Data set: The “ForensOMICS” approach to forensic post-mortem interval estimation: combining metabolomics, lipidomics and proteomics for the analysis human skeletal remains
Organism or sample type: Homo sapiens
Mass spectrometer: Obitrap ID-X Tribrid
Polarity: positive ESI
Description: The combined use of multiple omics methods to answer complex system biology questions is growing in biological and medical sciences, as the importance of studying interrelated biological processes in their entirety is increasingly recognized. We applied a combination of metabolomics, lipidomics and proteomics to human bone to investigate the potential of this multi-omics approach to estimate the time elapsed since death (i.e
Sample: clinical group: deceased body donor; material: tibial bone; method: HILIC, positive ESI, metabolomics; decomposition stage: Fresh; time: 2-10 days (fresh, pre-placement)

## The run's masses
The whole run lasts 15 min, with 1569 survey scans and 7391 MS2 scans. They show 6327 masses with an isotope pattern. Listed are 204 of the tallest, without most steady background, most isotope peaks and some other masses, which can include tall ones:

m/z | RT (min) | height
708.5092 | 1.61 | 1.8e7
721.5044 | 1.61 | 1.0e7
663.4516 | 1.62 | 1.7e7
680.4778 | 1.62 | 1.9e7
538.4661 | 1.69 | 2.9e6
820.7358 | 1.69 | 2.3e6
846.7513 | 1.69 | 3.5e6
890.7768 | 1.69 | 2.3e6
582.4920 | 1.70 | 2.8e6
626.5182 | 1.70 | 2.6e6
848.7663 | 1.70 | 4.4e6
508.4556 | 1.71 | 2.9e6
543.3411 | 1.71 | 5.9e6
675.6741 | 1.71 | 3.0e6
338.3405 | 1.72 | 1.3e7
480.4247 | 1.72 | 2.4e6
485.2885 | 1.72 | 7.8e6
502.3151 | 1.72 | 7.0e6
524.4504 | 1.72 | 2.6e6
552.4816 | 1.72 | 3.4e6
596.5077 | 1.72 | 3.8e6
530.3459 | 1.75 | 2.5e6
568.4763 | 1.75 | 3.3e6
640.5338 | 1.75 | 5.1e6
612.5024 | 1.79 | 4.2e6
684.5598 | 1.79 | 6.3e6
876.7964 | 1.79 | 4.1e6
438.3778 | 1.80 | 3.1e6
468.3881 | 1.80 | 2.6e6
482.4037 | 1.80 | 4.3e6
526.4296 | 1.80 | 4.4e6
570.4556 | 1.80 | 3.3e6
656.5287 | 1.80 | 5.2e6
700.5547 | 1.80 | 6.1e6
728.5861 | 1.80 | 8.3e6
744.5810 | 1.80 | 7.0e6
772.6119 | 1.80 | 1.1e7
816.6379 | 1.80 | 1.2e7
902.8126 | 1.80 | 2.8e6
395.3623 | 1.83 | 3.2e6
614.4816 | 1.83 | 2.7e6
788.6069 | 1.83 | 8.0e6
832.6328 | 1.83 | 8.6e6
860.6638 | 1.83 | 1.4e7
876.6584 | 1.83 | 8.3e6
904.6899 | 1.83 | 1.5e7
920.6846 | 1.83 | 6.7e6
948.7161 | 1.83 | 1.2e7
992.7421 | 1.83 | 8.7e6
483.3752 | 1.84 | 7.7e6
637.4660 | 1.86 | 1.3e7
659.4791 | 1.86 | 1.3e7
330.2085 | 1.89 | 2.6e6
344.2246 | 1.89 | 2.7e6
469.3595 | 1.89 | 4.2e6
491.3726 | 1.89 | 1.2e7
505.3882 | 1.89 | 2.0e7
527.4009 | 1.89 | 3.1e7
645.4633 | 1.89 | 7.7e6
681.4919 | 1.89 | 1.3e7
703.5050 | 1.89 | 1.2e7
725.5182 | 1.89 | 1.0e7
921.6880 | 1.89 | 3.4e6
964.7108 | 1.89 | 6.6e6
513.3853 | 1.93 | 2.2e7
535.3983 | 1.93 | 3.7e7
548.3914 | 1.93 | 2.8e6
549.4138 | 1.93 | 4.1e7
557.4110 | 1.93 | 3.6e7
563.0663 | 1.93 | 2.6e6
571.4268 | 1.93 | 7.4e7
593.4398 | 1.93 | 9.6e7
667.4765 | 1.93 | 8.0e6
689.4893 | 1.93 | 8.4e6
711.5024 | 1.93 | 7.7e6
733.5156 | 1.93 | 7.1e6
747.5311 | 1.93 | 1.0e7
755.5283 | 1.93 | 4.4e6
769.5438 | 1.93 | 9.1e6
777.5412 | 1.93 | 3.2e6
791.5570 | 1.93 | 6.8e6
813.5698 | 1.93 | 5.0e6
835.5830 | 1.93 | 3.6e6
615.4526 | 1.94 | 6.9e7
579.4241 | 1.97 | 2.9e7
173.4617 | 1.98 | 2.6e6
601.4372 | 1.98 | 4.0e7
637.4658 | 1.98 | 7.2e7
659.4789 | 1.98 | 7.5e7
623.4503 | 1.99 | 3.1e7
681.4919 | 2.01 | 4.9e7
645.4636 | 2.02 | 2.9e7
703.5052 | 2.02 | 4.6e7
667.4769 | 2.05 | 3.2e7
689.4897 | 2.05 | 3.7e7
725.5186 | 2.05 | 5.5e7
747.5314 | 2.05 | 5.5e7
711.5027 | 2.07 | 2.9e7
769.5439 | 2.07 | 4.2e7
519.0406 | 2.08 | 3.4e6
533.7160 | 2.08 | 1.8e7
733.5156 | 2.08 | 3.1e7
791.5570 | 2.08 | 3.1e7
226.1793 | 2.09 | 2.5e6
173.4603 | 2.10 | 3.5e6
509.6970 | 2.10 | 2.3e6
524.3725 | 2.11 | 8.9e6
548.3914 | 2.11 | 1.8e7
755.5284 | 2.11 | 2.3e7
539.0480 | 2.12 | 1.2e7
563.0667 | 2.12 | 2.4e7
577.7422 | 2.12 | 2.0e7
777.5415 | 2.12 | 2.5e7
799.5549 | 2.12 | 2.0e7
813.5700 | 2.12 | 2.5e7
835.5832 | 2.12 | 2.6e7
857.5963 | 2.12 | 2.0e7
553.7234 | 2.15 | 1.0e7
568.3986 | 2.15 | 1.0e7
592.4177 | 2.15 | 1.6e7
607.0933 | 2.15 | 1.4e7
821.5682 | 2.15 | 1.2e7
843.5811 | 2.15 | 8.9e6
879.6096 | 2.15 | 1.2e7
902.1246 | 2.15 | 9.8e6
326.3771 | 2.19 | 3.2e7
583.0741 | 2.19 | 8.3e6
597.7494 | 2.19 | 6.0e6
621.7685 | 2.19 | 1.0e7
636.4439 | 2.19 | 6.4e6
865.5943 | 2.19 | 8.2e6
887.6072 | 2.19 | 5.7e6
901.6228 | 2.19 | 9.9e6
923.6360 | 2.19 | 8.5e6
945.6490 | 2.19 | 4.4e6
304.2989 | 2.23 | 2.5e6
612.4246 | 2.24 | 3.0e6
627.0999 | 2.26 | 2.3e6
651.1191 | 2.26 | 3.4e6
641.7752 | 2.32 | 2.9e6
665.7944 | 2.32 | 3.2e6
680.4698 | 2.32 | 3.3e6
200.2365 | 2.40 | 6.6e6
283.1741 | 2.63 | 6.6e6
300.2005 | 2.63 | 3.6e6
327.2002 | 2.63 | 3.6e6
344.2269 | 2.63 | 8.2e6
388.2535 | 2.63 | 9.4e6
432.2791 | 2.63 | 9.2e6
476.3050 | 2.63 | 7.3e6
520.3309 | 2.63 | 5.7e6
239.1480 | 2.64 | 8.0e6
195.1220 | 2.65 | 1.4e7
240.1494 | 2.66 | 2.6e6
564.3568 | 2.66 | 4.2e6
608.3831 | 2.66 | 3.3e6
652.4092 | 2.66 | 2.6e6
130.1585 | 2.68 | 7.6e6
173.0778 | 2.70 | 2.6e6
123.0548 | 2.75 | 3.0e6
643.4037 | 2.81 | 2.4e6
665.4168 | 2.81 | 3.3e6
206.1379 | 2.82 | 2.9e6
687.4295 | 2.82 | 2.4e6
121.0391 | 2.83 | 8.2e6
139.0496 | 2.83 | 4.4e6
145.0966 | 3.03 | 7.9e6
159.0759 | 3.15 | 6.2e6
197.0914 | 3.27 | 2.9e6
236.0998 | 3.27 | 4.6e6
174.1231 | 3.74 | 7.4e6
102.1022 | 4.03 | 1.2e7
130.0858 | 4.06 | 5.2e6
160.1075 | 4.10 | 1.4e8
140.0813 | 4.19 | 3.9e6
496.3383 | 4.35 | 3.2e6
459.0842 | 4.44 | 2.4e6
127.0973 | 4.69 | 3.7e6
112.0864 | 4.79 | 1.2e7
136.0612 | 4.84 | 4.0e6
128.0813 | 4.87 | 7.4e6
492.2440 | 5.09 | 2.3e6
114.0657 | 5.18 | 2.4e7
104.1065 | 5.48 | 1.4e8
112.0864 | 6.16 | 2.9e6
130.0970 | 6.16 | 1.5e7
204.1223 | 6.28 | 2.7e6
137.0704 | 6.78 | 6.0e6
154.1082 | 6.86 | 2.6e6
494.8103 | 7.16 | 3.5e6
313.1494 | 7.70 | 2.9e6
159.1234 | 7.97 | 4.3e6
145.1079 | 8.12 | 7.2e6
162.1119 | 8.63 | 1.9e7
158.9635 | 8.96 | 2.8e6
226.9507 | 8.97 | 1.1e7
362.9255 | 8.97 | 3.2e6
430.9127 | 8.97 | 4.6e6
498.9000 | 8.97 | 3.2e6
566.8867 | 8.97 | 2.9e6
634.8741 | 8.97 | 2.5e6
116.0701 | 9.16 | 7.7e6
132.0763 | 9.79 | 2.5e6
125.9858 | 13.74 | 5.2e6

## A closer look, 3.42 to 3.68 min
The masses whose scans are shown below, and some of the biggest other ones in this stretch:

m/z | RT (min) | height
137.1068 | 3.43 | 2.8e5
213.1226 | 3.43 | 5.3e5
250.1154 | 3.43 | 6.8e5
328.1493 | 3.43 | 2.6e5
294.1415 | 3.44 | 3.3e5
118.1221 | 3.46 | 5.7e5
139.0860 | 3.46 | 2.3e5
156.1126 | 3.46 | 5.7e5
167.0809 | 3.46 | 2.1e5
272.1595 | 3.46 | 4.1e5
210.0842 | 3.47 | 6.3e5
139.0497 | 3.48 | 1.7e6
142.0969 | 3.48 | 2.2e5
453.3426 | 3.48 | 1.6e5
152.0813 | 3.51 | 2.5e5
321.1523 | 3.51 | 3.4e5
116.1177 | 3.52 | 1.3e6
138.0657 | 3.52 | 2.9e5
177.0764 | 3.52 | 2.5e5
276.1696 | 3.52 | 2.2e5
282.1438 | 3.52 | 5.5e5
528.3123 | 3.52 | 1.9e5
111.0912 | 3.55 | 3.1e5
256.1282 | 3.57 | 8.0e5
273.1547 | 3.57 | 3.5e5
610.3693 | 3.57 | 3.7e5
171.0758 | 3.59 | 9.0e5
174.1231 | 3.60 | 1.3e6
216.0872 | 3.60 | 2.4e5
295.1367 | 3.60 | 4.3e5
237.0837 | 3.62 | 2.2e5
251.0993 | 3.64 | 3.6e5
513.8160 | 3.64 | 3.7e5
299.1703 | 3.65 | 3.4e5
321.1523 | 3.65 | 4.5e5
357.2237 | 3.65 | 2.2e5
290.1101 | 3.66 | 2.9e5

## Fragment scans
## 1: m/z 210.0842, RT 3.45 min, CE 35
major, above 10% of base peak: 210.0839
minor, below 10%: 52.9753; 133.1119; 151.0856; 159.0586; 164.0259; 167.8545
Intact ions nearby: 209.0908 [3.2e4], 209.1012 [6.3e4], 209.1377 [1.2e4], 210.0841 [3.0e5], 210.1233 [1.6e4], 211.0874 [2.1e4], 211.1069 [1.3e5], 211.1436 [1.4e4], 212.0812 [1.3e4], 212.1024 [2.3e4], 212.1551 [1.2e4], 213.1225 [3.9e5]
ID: Tentative composition C7H13N3NaO3+. Another ion of the same compound would help confirm this.

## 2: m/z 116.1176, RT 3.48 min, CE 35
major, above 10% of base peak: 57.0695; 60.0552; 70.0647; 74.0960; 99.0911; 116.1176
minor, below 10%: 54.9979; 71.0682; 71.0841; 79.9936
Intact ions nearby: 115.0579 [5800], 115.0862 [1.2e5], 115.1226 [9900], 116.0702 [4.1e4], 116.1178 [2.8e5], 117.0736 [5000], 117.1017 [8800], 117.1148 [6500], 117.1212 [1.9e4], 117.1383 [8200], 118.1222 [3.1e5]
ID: Ion C5H14N3+, likely [M+H]+ of C5H13N3; structure open. (p = 0.99). Likely class: Organonitrogen compounds.
Candidates for C5H13N3 [M+H]+, with the chance of each:
  2-butylguanidine, CCCCN=C(N)N (22%)
  not listed (78%)
Peak formulas, by exact mass:
  m/z 116.1176 C5H14N3+ precursor
  m/z 99.0911 C5H11N2+ (loss of NH3)
  m/z 74.0960 C4H12N+ (loss of CH2N2)
  m/z 70.0647 C4H8N+ (loss of CH6N2)
  m/z 57.0695 C4H9+ (loss of CH5N3)

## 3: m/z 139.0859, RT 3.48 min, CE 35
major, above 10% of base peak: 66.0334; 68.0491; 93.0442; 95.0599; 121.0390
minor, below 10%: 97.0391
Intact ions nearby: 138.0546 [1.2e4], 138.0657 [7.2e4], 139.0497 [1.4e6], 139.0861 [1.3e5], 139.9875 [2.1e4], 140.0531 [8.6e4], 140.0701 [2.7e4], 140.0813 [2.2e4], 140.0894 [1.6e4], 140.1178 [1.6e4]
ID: Ion C7H11N2O+, likely [M+H]+ of C7H10N2O; structure open. (p = 0.78) The spectrum may be mixed.
Peak formulas, by exact mass:
  m/z 95.0599 C5H7N2+ (loss of C2H4O)
  m/z 93.0442 C5H5N2+ (loss of C2H6O)
  m/z 68.0491 C4H6N+ (loss of C3H5NO)
  m/z 66.0334 C4H4N+ (loss of C3H7NO)

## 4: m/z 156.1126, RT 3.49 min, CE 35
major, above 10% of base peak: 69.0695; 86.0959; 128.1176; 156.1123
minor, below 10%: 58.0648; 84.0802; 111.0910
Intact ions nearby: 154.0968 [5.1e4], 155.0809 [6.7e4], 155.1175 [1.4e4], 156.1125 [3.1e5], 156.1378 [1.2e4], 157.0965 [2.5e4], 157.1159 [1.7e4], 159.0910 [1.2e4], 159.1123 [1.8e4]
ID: Ion C7H14N3O+, likely [M+H]+ of C7H13N3O; structure open. (p = 0.96).
Candidates for C7H13N3O [M+H]+, with the chance of each:
  2-amino-4-butan-2-yl-1,4-dihydroimidazol-5-one, CCC(C)C1N=C(N)NC1=O (12%)
  not listed (88%)
Peak formulas, by exact mass:
  m/z 156.1123 C7H14N3O+ precursor
  m/z 128.1176 C6H14N3+ (loss of CO)
  m/z 111.0910 C6H11N2+ (loss of CH3NO)
  m/z 86.0959 C5H12N+ (loss of C2H2N2O)
  m/z 69.0695 C5H9+ (loss of C2H5N3O)
  m/z 58.0648 C3H8N+ (loss of C4H6N2O)

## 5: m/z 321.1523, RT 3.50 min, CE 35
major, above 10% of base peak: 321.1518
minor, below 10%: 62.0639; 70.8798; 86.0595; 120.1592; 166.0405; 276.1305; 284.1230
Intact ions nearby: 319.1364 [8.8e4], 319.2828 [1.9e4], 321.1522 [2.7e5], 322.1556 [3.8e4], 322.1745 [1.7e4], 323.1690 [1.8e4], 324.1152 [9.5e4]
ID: The ion is C13H22N4NaO4+. Another ion of the same compound would help confirm this. (p = 0.96).
Peak formulas, by exact mass:
  m/z 321.1518 C13H22N4NaO4+ precursor
  m/z 276.1305 C12H19N3NaO3+ (loss of CH3NO)
  m/z 86.0595 C4H8NO+

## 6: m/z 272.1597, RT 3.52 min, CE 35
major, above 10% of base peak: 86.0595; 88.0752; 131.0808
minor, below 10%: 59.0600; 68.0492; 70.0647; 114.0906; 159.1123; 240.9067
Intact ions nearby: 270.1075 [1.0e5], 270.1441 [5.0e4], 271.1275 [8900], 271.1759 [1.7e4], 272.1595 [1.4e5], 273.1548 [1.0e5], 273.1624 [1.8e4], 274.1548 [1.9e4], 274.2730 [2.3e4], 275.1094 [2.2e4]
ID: Ion C12H22N3O4+, likely [M+H]+ of C12H21N3O4; structure open. (p = 0.98).
Peak formulas, by exact mass:
  m/z 159.1123 C7H15N2O2+
  m/z 131.0808 C5H11N2O2+
  m/z 114.0906 C6H12NO+
  m/z 88.0752 C4H10NO+
  m/z 86.0595 C4H8NO+
  m/z 70.0647 C4H8N+
  m/z 68.0492 C4H6N+
  m/z 59.0600 C2H7N2+

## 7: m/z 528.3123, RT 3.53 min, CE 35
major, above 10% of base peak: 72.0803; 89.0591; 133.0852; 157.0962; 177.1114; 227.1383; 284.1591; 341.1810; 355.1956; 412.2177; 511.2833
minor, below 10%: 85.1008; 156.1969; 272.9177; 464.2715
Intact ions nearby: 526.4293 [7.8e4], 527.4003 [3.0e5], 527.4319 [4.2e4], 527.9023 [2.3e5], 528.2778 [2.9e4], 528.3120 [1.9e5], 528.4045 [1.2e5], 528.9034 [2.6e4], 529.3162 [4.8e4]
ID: Formula: undetermined. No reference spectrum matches. The spectrum may be mixed.

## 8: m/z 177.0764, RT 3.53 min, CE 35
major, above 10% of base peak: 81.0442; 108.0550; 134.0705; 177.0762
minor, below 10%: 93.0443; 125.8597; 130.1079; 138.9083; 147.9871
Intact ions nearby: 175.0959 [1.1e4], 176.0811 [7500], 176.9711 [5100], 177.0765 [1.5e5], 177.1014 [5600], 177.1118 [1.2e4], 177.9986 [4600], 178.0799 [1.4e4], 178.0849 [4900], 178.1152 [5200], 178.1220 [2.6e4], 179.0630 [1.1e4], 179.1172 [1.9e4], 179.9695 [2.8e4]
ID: The ion is C8H9N4O+. (p = 0.99).
Peak formulas, by exact mass:
  m/z 177.0762 C8H9N4O+ precursor
  m/z 134.0705 C7H8N3+ (loss of HNCO)
  m/z 108.0550 C5H6N3+ (loss of C3H3NO)
  m/z 93.0443 C5H5N2+ (loss of C3H4N2O)
  m/z 81.0442 C4H5N2+ (loss of C4H4N2O)

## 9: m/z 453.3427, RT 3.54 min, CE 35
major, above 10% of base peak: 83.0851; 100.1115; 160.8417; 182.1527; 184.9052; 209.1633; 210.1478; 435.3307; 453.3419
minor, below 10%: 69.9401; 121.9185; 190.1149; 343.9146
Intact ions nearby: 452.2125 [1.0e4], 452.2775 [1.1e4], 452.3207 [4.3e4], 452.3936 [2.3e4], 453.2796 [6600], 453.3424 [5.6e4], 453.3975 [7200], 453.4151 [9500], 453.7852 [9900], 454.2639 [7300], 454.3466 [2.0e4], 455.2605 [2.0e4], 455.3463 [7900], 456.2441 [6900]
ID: The ion is C24H45N4O4+. (p = 0.94).
Peak formulas, by exact mass:
  m/z 453.3419 C24H45N4O4+ precursor
  m/z 435.3307 C24H43N4O3+ (loss of H2O)
  m/z 210.1478 C12H20NO2+
  m/z 209.1633 C12H21N2O+
  m/z 182.1527 C11H20NO+
  m/z 100.1115 C6H14N+
  m/z 83.0851 C6H11+

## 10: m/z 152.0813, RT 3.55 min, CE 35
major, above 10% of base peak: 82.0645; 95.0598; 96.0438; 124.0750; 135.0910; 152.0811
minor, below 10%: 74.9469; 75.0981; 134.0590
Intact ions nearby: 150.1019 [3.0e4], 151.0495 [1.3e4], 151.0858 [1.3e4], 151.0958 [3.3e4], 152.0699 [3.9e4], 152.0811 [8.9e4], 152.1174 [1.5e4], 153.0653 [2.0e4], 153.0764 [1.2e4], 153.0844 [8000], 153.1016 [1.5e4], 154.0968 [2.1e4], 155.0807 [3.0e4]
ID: Ion C7H10N3O+, likely [M+H]+ of C7H9N3O; structure open. (p = 0.74).
Peak formulas, by exact mass:
  m/z 152.0811 C7H10N3O+ precursor
  m/z 96.0438 C5H6NO+ (loss of C2H4N2)
  m/z 95.0598 C5H7N2+ (loss of C2H3NO)
  m/z 82.0645 C5H8N+ (loss of C2H2N2O)

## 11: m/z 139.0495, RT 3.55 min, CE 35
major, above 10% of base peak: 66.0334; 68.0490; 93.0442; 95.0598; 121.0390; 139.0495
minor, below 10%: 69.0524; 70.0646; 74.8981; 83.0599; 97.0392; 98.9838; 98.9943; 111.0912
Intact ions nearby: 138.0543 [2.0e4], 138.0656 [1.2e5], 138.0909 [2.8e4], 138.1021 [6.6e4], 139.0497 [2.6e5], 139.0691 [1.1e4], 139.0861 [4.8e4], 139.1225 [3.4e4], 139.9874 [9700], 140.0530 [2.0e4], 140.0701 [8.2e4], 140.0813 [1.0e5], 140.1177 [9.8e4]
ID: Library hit: Urocanic acid; C6H6N2O2; [M+H]+; [nH]1cncc1C=CC(=O)O. Compound class: Azoles.
Peak formulas, by exact mass:
  m/z 139.0495 C6H7N2O2+ precursor
  m/z 121.0390 C6H5N2O+ (loss of H2O)
  m/z 97.0392 C4H5N2O+ (loss of C2H2O)
  m/z 95.0598 C5H7N2+ (loss of CO2)
  m/z 93.0442 C5H5N2+ (loss of CH2O2)
  m/z 68.0490 C4H6N+ (loss of C2HNO2)
  m/z 66.0334 C4H4N+ (loss of C2H3NO2)

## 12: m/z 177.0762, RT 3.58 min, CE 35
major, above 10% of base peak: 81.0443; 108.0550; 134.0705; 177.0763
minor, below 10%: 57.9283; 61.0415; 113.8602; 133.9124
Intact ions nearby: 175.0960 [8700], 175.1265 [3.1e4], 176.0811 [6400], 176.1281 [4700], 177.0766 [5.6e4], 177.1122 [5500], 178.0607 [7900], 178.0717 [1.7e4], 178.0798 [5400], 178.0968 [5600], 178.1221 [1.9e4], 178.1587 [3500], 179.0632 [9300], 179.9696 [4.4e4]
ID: The ion is C8H9N4O+. (p = 0.99).
Peak formulas, by exact mass:
  m/z 177.0763 C8H9N4O+ precursor
  m/z 134.0705 C7H8N3+ (loss of HNCO)
  m/z 108.0550 C5H6N3+ (loss of C3H3NO)
  m/z 81.0443 C4H5N2+ (loss of C4H4N2O)

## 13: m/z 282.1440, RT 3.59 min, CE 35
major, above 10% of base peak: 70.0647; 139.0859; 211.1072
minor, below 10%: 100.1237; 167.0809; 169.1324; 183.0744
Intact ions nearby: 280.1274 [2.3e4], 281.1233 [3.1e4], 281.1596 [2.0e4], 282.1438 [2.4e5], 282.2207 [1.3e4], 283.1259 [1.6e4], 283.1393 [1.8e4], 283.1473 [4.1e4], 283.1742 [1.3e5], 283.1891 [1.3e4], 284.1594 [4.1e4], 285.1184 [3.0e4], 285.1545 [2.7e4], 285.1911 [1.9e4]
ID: Tentative composition C13H20N3O4+. (p = 0.76).
Peak formulas, by exact mass:
  m/z 211.1072 C10H15N2O3+ (loss of C3H5NO)
  m/z 169.1324 C9H17N2O+
  m/z 139.0859 C7H11N2O+
  m/z 70.0647 C4H8N+

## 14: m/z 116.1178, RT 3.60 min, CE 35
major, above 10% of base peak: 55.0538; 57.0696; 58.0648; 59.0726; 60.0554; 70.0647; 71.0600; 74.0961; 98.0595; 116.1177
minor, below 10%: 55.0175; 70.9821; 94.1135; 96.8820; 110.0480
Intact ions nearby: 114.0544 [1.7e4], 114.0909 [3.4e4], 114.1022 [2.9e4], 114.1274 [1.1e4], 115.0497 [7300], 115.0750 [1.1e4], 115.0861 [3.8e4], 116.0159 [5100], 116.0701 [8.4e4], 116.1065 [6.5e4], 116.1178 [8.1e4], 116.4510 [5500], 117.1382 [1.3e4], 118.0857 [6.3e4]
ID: The ion is C5H14N3+. (p = 0.99).
Peak formulas, by exact mass:
  m/z 116.1177 C5H14N3+ precursor
  m/z 74.0961 C4H12N+ (loss of CH2N2)
  m/z 71.0600 C3H7N2+ (loss of C2H7N)
  m/z 70.0647 C4H8N+ (loss of CH6N2)
  m/z 58.0648 C3H8N+ (loss of C2H6N2)
  m/z 57.0696 C4H9+ (loss of CH5N3)
  m/z 55.0538 C4H7+ (loss of CH7N3)

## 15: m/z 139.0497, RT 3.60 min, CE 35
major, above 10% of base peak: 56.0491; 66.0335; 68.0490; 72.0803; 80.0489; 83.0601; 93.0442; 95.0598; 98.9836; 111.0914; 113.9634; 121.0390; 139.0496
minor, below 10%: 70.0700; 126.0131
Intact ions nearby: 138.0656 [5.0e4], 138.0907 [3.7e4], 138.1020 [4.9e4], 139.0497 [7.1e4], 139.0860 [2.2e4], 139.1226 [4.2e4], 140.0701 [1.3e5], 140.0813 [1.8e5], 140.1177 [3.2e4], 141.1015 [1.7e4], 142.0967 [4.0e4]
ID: Ion C6H7N2O2+, likely [M+H]+ of C6H6N2O2; structure open. (p = 0.93).
Candidates for C6H6N2O2 [M+H]+, with the chance of each:
  Urocanic acid, O=C(O)C=Cc1cnc[nH]1 (22%)
  2-aminonicotinic acid, Nc1ncccc1C(=O)O (8%)
  not listed (70%)
Peak formulas, by exact mass:
  m/z 139.0496 C6H7N2O2+ precursor
  m/z 121.0390 C6H5N2O+ (loss of H2O)
  m/z 95.0598 C5H7N2+ (loss of CO2)
  m/z 93.0442 C5H5N2+ (loss of CH2O2)
  m/z 83.0601 C4H7N2+ (loss of C2O2)
  m/z 80.0489 C5H6N+ (loss of CHNO2)
  m/z 68.0490 C4H6N+ (loss of C2HNO2)
  m/z 66.0335 C4H4N+ (loss of C2H3NO2)
  m/z 56.0491 C3H6N+ (loss of C3HNO2)

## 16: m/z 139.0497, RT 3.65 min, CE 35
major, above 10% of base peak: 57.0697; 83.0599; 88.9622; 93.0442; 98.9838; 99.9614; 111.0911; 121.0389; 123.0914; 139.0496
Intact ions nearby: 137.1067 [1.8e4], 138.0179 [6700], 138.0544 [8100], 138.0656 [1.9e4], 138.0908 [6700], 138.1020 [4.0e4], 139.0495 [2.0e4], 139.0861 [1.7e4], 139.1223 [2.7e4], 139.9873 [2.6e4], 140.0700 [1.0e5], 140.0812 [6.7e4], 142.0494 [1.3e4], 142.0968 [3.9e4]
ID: Tentatively Urocanic acid, O=C(O)C=Cc1cnc[nH]1 (C6H6N2O2, [M+H]+). (p = 0.61) The spectrum may be mixed.
Candidates for C6H6N2O2 [M+H]+, with the chance of each:
  Urocanic acid, O=C(O)C=Cc1cnc[nH]1 (61%)
  4-aminonicotinic acid, Nc1ccncc1C(=O)O (4%)
  Nicoxamat, O=C(NO)c1cccnc1 (3%)
  not listed (32%)
Peak formulas, by exact mass:
  m/z 139.0496 C6H7N2O2+ precursor
  m/z 121.0389 C6H5N2O+ (loss of H2O)
  m/z 93.0442 C5H5N2+ (loss of CH2O2)
  m/z 83.0599 C4H7N2+ (loss of C2O2)

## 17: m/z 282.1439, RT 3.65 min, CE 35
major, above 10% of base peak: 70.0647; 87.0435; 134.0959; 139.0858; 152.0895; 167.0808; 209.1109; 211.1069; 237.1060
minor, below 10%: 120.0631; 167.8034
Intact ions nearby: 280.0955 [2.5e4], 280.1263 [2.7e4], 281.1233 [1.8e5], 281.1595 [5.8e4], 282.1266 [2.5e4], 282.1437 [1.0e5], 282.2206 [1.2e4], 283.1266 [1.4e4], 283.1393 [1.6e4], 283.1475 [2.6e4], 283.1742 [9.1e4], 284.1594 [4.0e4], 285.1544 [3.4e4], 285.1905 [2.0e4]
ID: Tentative composition C13H20N3O4+. (p = 0.76).
Peak formulas, by exact mass:
  m/z 211.1069 C10H15N2O3+ (loss of C3H5NO)
  m/z 167.0808 C8H11N2O2+
  m/z 139.0858 C7H11N2O+
  m/z 134.0959 C9H12N+
  m/z 87.0435 C4H7O2+
  m/z 70.0647 C4H8N+

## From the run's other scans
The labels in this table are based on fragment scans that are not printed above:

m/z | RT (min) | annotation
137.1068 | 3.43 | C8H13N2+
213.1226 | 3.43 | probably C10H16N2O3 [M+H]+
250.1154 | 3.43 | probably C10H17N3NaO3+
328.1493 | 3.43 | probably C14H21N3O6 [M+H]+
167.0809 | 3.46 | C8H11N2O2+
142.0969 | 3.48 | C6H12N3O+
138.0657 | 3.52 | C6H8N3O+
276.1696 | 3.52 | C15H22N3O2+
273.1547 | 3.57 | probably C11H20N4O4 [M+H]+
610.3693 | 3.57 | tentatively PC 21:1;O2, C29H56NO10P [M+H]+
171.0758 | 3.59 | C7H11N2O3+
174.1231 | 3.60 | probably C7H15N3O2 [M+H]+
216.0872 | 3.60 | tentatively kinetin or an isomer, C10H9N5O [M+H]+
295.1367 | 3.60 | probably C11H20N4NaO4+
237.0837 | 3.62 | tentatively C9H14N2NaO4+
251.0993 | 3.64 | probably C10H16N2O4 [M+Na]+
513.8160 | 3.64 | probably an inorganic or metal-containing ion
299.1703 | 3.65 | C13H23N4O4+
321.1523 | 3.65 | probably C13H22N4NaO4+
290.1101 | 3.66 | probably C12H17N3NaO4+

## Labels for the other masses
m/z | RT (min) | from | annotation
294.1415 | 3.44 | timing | probably [M+Na]+ of the molecule that gives 272.1595 (C12H21N3O4)
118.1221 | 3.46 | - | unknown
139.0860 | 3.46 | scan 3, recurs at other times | probably C7H10N2O [M+H]+ (the spectrum may be mixed) (perhaps background, or a peak's tail)
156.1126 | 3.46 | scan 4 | probably C7H13N3O [M+H]+
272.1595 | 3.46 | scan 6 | probably C12H21N3O4 [M+H]+
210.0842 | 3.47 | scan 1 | tentatively C7H13N3NaO3+
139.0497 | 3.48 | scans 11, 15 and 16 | putatively Urocanic acid, C6H6N2O2 [M+H]+
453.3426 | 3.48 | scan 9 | C24H45N4O4+
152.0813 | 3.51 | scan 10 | probably C7H9N3O [M+H]+
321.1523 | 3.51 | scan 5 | probably C13H22N4NaO4+
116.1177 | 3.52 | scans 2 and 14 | probably C5H13N3 [M+H]+
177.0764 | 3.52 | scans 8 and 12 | C8H9N4O+
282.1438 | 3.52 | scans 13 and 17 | tentatively C13H20N3O4+
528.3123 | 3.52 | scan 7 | unknown
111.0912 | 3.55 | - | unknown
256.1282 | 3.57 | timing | probably [M+H-NH3]+ of the molecule that gives 273.1547 (C11H20N4O4)
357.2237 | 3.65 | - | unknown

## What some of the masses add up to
- At 3.46 min, 2 masses probably come from one molecule, C12H21N3O4: 272.1595 [M+H]+ and 294.1415 [M+Na]+.
- At 3.57 min, 2 masses probably come from one molecule, C11H20N4O4: 273.1547 [M+H]+ and 256.1282 [M+H-NH3]+.